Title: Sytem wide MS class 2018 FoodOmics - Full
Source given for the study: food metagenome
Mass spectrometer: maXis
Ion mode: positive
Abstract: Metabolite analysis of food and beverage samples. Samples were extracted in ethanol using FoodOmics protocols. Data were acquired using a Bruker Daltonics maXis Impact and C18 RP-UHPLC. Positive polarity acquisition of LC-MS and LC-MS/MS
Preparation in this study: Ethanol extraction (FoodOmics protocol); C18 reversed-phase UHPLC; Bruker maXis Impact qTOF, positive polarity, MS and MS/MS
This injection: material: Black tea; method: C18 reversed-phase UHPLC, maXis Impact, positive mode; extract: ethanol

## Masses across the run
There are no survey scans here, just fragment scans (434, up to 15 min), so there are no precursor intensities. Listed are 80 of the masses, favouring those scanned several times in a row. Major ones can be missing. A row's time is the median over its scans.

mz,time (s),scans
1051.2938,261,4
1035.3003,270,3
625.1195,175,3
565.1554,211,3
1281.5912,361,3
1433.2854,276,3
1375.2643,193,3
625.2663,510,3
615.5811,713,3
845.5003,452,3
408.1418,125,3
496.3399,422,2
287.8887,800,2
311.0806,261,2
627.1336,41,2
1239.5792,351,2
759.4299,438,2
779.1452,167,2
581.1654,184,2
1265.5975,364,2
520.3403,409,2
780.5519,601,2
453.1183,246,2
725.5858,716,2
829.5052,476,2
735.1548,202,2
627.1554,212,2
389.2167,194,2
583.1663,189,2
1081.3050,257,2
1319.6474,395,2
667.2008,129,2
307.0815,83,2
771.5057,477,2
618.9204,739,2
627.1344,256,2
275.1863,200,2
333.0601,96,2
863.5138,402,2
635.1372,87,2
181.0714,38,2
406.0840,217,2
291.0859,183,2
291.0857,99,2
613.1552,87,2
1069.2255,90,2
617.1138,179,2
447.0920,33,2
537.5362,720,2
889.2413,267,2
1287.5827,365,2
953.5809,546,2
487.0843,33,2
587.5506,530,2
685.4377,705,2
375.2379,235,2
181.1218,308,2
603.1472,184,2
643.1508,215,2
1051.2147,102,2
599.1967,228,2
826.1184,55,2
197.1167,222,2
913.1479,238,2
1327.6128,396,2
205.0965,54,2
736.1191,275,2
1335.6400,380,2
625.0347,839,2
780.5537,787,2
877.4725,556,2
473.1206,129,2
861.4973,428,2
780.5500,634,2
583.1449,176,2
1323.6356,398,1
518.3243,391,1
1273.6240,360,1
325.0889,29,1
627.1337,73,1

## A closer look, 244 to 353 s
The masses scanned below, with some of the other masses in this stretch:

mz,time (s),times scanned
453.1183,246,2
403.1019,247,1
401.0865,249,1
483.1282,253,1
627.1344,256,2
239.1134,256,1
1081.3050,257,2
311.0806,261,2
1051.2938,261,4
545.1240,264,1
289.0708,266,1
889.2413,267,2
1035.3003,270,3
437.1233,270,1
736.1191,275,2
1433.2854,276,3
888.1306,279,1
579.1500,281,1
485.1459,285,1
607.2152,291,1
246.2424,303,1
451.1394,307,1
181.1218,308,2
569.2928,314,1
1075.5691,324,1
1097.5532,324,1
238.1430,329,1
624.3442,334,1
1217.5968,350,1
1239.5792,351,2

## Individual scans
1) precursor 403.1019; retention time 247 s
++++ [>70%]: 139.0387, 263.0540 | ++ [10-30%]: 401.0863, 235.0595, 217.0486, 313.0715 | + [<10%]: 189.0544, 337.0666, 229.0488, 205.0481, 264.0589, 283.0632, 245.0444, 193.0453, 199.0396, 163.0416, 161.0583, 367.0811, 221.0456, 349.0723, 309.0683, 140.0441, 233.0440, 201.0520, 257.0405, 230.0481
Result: Likely formula C20H18O9 ([M+H]+, ion C20H19O9+).
Peak assignments:
- 139.0387 C7H7O3+
- 161.0583 C10H9O2+
- 189.0544 C11H9O3+
- 199.0396 C12H7O3+
- 205.0481 C11H9O4+
- 217.0486 C12H9O4+
- 229.0488 C13H9O4+
- 235.0595 C12H11O5+
- 245.0444 C13H9O5+
- 263.0540 C13H11O6+
- 313.0715 C17H13O6+ (C3H6O3 lost)
- 337.0666 C19H13O6+
- 367.0811 C20H15O7+ (2 H2O lost)

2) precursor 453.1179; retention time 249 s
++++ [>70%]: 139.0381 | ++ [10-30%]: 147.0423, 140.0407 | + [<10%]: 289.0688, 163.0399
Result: Tentatively Epigallocatechin 3-O-p-coumarate, O=C(C=Cc1ccc(O)cc1)OC1Cc2c(O)cc(O)cc2OC1c1cc(O)c(O)c(O)c1 or a related isomer (C24H20O9, [M+H]+). Likely class: Flavonoids.
Peak assignments:
- 139.0381 C7H7O3+
- 147.0423 C9H7O2+
- 289.0688 C15H13O6+
Candidates for C24H20O9 [M+H]+, with the chance of each:
- Epigallocatechin 3-O-p-coumarate, O=C(C=Cc1ccc(O)cc1)OC1Cc2c(O)cc(O)cc2OC1c1cc(O)c(O)c(O)c1, p=38%
- not listed, p=62%

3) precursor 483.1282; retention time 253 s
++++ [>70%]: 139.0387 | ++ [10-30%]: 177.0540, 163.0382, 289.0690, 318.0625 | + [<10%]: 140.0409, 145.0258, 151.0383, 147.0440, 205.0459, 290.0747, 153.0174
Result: Tentatively Epigallocatechin-3-O-ferulate, COc1cc(C=CC(=O)OC2Cc3c(O)cc(O)cc3OC2c2cc(O)c(O)c(O)c2)ccc1O or a related isomer (C25H22O10, [M+H]+). Likely class: Flavonoids.
Peak assignments:
- 139.0387 C7H7O3+
- 147.0440 C9H7O2+
- 151.0383 C8H7O3+
- 163.0382 C9H7O3+
- 177.0540 C10H9O3+
- 289.0690 C15H13O6+
Candidates for C25H22O10 [M+H]+, with the chance of each:
- Epigallocatechin-3-O-ferulate, COc1cc(C=CC(=O)OC2Cc3c(O)cc(O)cc3OC2c2cc(O)c(O)c(O)c2)ccc1O, p=36%
- not listed, p=64%

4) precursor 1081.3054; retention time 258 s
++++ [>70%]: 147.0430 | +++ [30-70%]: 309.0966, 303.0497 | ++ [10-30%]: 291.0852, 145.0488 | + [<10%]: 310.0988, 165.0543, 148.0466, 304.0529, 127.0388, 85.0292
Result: Tentatively CC1OC(OCC2OC(Oc3c(-c4ccc(O)c(O)c4)oc4cc(O)cc(O)c4c3=O)C(OC(=O)C=Cc3ccc(O)cc3)C(OC3OC(CO)C(O)C(O)C3O)C2O)C(O)C(OC2OC(CO)C(O)C(O)C2O)C1O or a related isomer (C48H56O28, [M+H]+). Likely class: Flavonoids.
Peak assignments:
- 85.0292 C4H5O2+
- 127.0388 C6H7O3+
- 145.0488 C6H9O4+
- 147.0430 C9H7O2+
- 165.0543 C9H9O3+
- 291.0852 C15H15O6+
- 303.0497 C15H11O7+
- 309.0966 C15H17O7+
Candidates for C48H56O28 [M+H]+, with the chance of each:
- CC1OC(OCC2OC(Oc3c(-c4ccc(O)c(O)c4)oc4cc(O)cc(O)c4c3=O)C(OC(=O)C=Cc3ccc(O)cc3)C(OC3OC(CO)C(O)C(O)C3O)C2O)C(O)C(OC2OC(CO)C(O)C(O)C2O)C1O, p=11%
- not listed, p=89%

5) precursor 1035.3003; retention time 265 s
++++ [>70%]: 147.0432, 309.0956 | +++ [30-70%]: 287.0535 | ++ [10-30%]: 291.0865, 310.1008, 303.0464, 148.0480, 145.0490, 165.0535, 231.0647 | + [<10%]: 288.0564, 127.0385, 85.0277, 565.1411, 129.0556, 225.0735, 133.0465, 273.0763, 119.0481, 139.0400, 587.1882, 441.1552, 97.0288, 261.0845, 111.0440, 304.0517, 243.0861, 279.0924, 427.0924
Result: Tentatively CC1OC(OCC2OC(Oc3c(-c4ccc(O)cc4)oc4cc(O)cc(O)c4c3=O)C(OC(=O)C=Cc3ccc(O)cc3)C(OC3OCC(O)C(O)C3O)C2O)C(O)C(OC2OC(CO)C(O)C(O)C2O)C1O or a related isomer (C47H54O26, [M+H]+).
Peak assignments:
- 85.0277 C4H5O2+
- 119.0481 C8H7O+
- 127.0385 C6H7O3+
- 129.0556 C6H9O3+
- 145.0490 C6H9O4+
- 147.0432 C9H7O2+
- 165.0535 C9H9O3+
- 225.0735 C11H13O5+
- 231.0647 C13H11O4+
- 273.0763 C15H13O5+
- 287.0535 C15H11O6+
- 291.0865 C15H15O6+
- 303.0464 C15H11O7+
- 309.0956 C15H17O7+
- 587.1882 C33H31O10+
Candidates for C47H54O26 [M+H]+, with the chance of each:
- CC1OC(OCC2OC(Oc3c(-c4ccc(O)cc4)oc4cc(O)cc(O)c4c3=O)C(OC(=O)C=Cc3ccc(O)cc3)C(OC3OCC(O)C(O)C3O)C2O)C(O)C(OC2OC(CO)C(O)C(O)C2O)C1O, p=40%
- CC1OC(OCC2OC(Oc3c(-c4ccc(O)cc4)oc4cc(O)cc(O)c4c3=O)C(OC(=O)C=Cc3ccc(O)cc3)C(OC3OC(CO)C(O)C(O)C3O)C2O)C(O)C(OC2OCC(O)C(O)C2O)C1O (in silico), p=4%
- not listed, p=56%

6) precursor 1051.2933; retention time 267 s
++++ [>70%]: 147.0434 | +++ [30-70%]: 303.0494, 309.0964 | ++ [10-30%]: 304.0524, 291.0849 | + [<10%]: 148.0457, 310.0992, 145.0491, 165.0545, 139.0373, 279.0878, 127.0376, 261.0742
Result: Likely formula C47H54O27 ([M+H]+, ion C47H55O27+). Likely class: Flavonoids.
Peak assignments:
- 139.0373 C7H7O3+
- 145.0491 C6H9O4+
- 147.0434 C9H7O2+
- 165.0545 C9H9O3+
- 291.0849 C15H15O6+
- 303.0494 C15H11O7+
- 309.0964 C15H17O7+
Candidates for C47H54O27 [M+H]+, with the chance of each:
- Camelliquercetiside A, CC1OC(OCC2OC(Oc3c(-c4ccc(O)c(O)c4)oc4cc(O)cc(O)c4c3=O)C(OC(=O)C=Cc3ccc(O)cc3)C(OC3OCC(O)C(O)C3O)C2O)C(O)C(OC2OC(CO)C(O)C(O)C2O)C1O, p=11%
- not listed, p=89%

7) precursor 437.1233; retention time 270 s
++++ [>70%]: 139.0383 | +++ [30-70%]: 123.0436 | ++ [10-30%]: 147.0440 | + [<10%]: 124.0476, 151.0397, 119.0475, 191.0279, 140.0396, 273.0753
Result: Likely formula C24H20O8 ([M+H]+, ion C24H21O8+). Likely class: Flavonoids.
Peak assignments:
- 119.0475 C8H7O+
- 123.0436 C7H7O2+
- 139.0383 C7H7O3+
- 147.0440 C9H7O2+
- 151.0397 C8H7O3+
- 273.0753 C15H13O5+
Candidates for C24H20O8 [M+H]+, with the chance of each:
- O=C(C=Cc1ccc(O)cc1)OC1Cc2c(O)cc(O)cc2OC1c1ccc(O)c(O)c1 (in silico), p=20%
- not listed, p=80%

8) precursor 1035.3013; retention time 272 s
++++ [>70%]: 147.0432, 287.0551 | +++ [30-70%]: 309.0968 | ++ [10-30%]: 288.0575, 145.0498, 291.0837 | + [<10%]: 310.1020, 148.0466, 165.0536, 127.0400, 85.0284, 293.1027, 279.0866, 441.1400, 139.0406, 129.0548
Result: Tentatively CC1OC(OCC2OC(Oc3c(-c4ccc(O)cc4)oc4cc(O)cc(O)c4c3=O)C(OC(=O)C=Cc3ccc(O)cc3)C(OC3OCC(O)C(O)C3O)C2O)C(O)C(OC2OC(CO)C(O)C(O)C2O)C1O or a related isomer (C47H54O26, [M+H]+). Likely class: Flavonoids.
Peak assignments:
- 85.0284 C4H5O2+
- 145.0498 C6H9O4+
- 147.0432 C9H7O2+
- 165.0536 C9H9O3+
- 279.0866 C14H15O6+
- 287.0551 C15H11O6+
- 291.0837 C15H15O6+
- 293.1027 C15H17O6+
- 309.0968 C15H17O7+
Candidates for C47H54O26 [M+H]+, with the chance of each:
- CC1OC(OCC2OC(Oc3c(-c4ccc(O)cc4)oc4cc(O)cc(O)c4c3=O)C(OC(=O)C=Cc3ccc(O)cc3)C(OC3OCC(O)C(O)C3O)C2O)C(O)C(OC2OC(CO)C(O)C(O)C2O)C1O, p=40%
- CC1OC(OCC2OC(Oc3c(-c4ccc(O)cc4)oc4cc(O)cc(O)c4c3=O)C(OC(=O)C=Cc3ccc(O)cc3)C(OC3OC(CO)C(O)C(O)C3O)C2O)C(O)C(OC2OCC(O)C(O)C2O)C1O (in silico), p=4%
- not listed, p=56%

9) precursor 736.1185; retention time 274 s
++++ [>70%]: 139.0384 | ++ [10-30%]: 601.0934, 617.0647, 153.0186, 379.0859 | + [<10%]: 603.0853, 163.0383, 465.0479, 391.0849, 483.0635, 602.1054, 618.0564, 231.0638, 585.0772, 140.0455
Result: Candidate ion formulas, none certain: C27H30NO23+ 0.10. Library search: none.

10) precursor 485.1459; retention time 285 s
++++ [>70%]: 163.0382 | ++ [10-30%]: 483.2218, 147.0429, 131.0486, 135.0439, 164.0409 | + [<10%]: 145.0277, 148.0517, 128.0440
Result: Tentatively O=C(C=Cc1ccccc1)OC1CC(O)(C(=O)O)CC(OC(=O)C=Cc2ccc(O)c(O)c2)C1O or a related isomer (C25H24O10, [M+H]+). Likely class: Organooxygen compounds.
Peak assignments:
- 131.0486 C9H7O+
- 135.0439 C8H7O2+
- 145.0277 C9H5O2+
- 147.0429 C9H7O2+
- 163.0382 C9H7O3+
Candidates for C25H24O10 [M+H]+, with the chance of each:
- O=C(C=Cc1ccccc1)OC1CC(O)(C(=O)O)CC(OC(=O)C=Cc2ccc(O)c(O)c2)C1O, p=36%
- O=C(C=Cc1ccc(O)c(O)c1)OC1CC(O)(C(=O)O)CC(O)C1OC(=O)C=Cc1ccccc1 (in silico), p=6%
- O=C(C=Cc1ccccc1)OC1CC(O)(C(=O)O)CC(O)C1OC(=O)C=Cc1ccc(O)c(O)c1 (in silico), p=6%
- not listed, p=52%

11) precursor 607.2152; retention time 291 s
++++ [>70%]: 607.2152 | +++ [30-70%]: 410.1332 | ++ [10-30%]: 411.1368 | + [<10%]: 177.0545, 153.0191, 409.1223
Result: Likely formula C31H36O11 ([M+Na]+, ion C31H36NaO11+). This scan alone may not settle the call.
Peak assignments:
- 177.0545 C10H9O3+
- 409.1223 C21H22NaO7+
- 607.2152 C31H36NaO11+ precursor
Candidates for C31H36O11 [M+Na]+, with the chance of each:
- buddlenol B, COc1cc(C(O)C(CO)Oc2c(OC)cc(C3Oc4c(OC)cc(C=CCO)cc4C3CO)cc2OC)ccc1O, p=20%
- Hedyotol C, COc1cc(C(O)C(CO)Oc2c(OC)cc(C3OCC4C(c5ccc(O)c(OC)c5)OCC34)cc2OC)ccc1O, p=19%
- not listed, p=61%

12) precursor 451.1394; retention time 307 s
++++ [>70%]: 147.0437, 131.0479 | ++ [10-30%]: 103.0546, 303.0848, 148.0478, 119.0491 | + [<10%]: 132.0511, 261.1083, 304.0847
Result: Likely formula C25H22O8 ([M+H]+, ion C25H23O8+).
Peak assignments:
- 103.0546 C8H7+
- 119.0491 C8H7O+
- 131.0479 C9H7O+
- 147.0437 C9H7O2+
- 303.0848 C16H15O6+

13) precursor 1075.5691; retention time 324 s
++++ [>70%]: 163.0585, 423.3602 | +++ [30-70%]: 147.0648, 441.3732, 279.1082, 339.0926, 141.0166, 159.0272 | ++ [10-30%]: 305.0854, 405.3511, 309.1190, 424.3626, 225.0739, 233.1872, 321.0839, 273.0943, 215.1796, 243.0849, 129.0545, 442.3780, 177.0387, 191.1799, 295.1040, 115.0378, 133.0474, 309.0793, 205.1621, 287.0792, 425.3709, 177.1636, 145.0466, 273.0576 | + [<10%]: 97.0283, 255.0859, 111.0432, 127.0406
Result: Ion formula probably C53H87O22+. This ion alone may not settle the call.
Peak assignments:
- 97.0283 C5H5O2+
- 111.0432 C6H7O2+
- 115.0378 C5H7O3+
- 129.0545 C6H9O3+
- 141.0166 C6H5O4+
- 147.0648 C6H11O4+
- 159.0272 C6H7O5+
- 163.0585 C6H11O5+
- 177.0387 C6H9O6+
- 177.1636 C13H21+
- 191.1799 C14H23+
- 215.1796 C16H23+
- 225.0739 C11H13O5+
- 233.1872 C16H25O+
- 243.0849 C11H15O6+
- 255.0859 C12H15O6+
- 273.0576 C11H13O8+
- 273.0943 C12H17O7+
- 279.1082 C11H19O8+
- 305.0854 C12H17O9+
- 309.0793 C11H17O10+
- 309.1190 C12H21O9+
- 339.0926 C12H19O11+
- 405.3511 C30H45+
- 423.3602 C30H47O+
- 441.3732 C30H49O2+

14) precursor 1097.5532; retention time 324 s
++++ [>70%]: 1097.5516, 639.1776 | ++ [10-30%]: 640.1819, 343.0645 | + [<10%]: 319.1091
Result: Ion formula probably C53H86NaO22+.
Peak assignments:
- 639.1776 C25H35O19+
- 1097.5516 C53H86NaO22+ precursor

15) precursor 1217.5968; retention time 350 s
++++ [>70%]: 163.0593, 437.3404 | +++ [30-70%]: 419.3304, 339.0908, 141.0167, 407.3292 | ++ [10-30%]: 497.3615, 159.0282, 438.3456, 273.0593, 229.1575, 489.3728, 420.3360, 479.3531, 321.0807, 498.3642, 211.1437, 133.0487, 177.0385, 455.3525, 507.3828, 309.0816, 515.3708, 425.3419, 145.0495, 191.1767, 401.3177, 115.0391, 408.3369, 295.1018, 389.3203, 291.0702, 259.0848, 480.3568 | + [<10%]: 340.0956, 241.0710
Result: Tentatively Chakasaponins I, CC=C(C)C(=O)OC1C(OC(C)=O)C2(CO)C(O)CC3(C)C(=CCC4C5(C)CCC(OC6OC(C(=O)O)C(O)C(OC7OCC(O)C(O)C7OC7OCC(O)C(O)C7O)C6OC6OC(CO)C(O)C(O)C6O)C(C)(C)C5CCC43C)C2CC1(C)C or a related isomer (C59H92O26, [M+H]+).
Peak assignments:
- 115.0391 C5H7O3+
- 133.0487 C5H9O4+
- 141.0167 C6H5O4+
- 145.0495 C6H9O4+
- 159.0282 C6H7O5+
- 163.0593 C6H11O5+
- 177.0385 C6H9O6+
- 229.1575 C16H21O+
- 241.0710 C11H13O6+
- 273.0593 C11H13O8+
- 291.0702 C11H15O9+
- 295.1018 C11H19O9+
- 309.0816 C11H17O10+
- 321.0807 C12H17O10+
- 339.0908 C12H19O11+
- 389.3203 C29H41+
- 401.3177 C30H41+
- 407.3292 C29H43O+
- 419.3304 C30H43O+
- 425.3419 C29H45O2+
- 437.3404 C30H45O2+
- 455.3525 C30H47O3+
- 497.3615 C32H49O4+
- 515.3708 C32H51O5+
Candidates for C59H92O26 [M+H]+, with the chance of each:
- Chakasaponins I, CC=C(C)C(=O)OC1C(OC(C)=O)C2(CO)C(O)CC3(C)C(=CCC4C5(C)CCC(OC6OC(C(=O)O)C(O)C(OC7OCC(O)C(O)C7OC7OCC(O)C(O)C7O)C6OC6OC(CO)C(O)C(O)C6O)C(C)(C)C5CCC43C)C2CC1(C)C, p=13%
- CC=C(C)C(=O)OC1C(OC(C)=O)C(C)(C)CC2C3=CCC4C5(C)CCC(OC6OC(C(=O)O)C(O)C(OC7OCC(O)C(O)C7OC7OCC(O)C(O)C7O)C6OC6OC(CO)C(O)C(O)C6O)C(C)(C)C5CCC4(C)C3(C)CC(O)C21CO, p=7%
- CC=C(C)C(=O)OC1C(O)C2(COC(C)=O)C(O)CC3(C)C(=CCC4C5(C)CCC(OC6OC(C(=O)O)C(O)C(OC7OCC(O)C(O)C7OC7OCC(O)C(O)C7O)C6OC6OC(CO)C(O)C(O)C6O)C(C)(C)C5CCC43C)C2CC1(C)C, p=5%
- not listed, p=75%

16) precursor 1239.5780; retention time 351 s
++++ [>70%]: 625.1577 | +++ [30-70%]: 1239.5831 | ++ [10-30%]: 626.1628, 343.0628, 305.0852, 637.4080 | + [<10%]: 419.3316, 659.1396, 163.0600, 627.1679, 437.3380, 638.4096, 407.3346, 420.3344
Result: Comes out with scan 15, and together they fit one molecule, C59H92O26, as [M+H]+ there and [M+Na]+ here. The ion is then C59H92NaO26+.

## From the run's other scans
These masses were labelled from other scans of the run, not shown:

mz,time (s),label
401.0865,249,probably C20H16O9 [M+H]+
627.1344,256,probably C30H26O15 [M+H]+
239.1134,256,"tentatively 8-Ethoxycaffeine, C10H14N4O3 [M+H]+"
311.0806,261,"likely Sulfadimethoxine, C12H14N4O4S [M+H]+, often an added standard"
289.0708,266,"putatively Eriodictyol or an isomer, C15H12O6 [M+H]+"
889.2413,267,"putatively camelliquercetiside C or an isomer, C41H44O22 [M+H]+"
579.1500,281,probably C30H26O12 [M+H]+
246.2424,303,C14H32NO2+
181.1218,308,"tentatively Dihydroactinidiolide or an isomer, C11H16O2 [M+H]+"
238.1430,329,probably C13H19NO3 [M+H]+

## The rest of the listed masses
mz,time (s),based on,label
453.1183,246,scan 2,"tentatively Epigallocatechin 3-O-p-coumarate or an isomer, C24H20O9 [M+H]+"
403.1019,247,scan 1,probably C20H18O9 [M+H]+
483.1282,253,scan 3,"tentatively Epigallocatechin-3-O-ferulate or an isomer, C25H22O10 [M+H]+"
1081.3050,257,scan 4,"tentatively CC1OC(OCC2OC(Oc3c(-c4ccc(O)c(O)c4)oc4cc(O)cc(O)c4c3=O)C(OC(=O)C=Cc3ccc(O)cc3)C(OC3OC(CO)C(O)C(O)C3O)C2O)C(O)C(OC2OC(CO)C(O)C(O)C2O)C1O or an isomer, C48H56O28 [M+H]+"
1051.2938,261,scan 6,probably C47H54O27 [M+H]+
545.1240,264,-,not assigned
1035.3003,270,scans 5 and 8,"tentatively CC1OC(OCC2OC(Oc3c(-c4ccc(O)cc4)oc4cc(O)cc(O)c4c3=O)C(OC(=O)C=Cc3ccc(O)cc3)C(OC3OCC(O)C(O)C3O)C2O)C(O)C(OC2OC(CO)C(O)C(O)C2O)C1O or an isomer, C47H54O26 [M+H]+"
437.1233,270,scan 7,probably C24H20O8 [M+H]+
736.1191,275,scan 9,not assigned
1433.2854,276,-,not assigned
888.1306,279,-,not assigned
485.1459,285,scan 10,"tentatively O=C(C=Cc1ccccc1)OC1CC(O)(C(=O)O)CC(OC(=O)C=Cc2ccc(O)c(O)c2)C1O or an isomer, C25H24O10 [M+H]+"
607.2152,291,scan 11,probably C31H36O11 [M+Na]+
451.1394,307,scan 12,probably C25H22O8 [M+H]+
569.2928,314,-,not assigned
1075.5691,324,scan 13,tentatively C53H87O22+
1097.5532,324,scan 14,tentatively C53H86NaO22+
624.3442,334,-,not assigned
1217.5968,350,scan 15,"tentatively Chakasaponins I or an isomer, C59H92O26 [M+H]+"
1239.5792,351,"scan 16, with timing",probably [M+Na]+ of the molecule that gives 1217.5968 (tentatively Chakasaponins I or an isomer)

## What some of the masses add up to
- At 350 s, 2 masses probably come from one molecule, tentatively Chakasaponins I or an isomer (C59H92O26): 1217.5968 [M+H]+ and 1239.5792 [M+Na]+.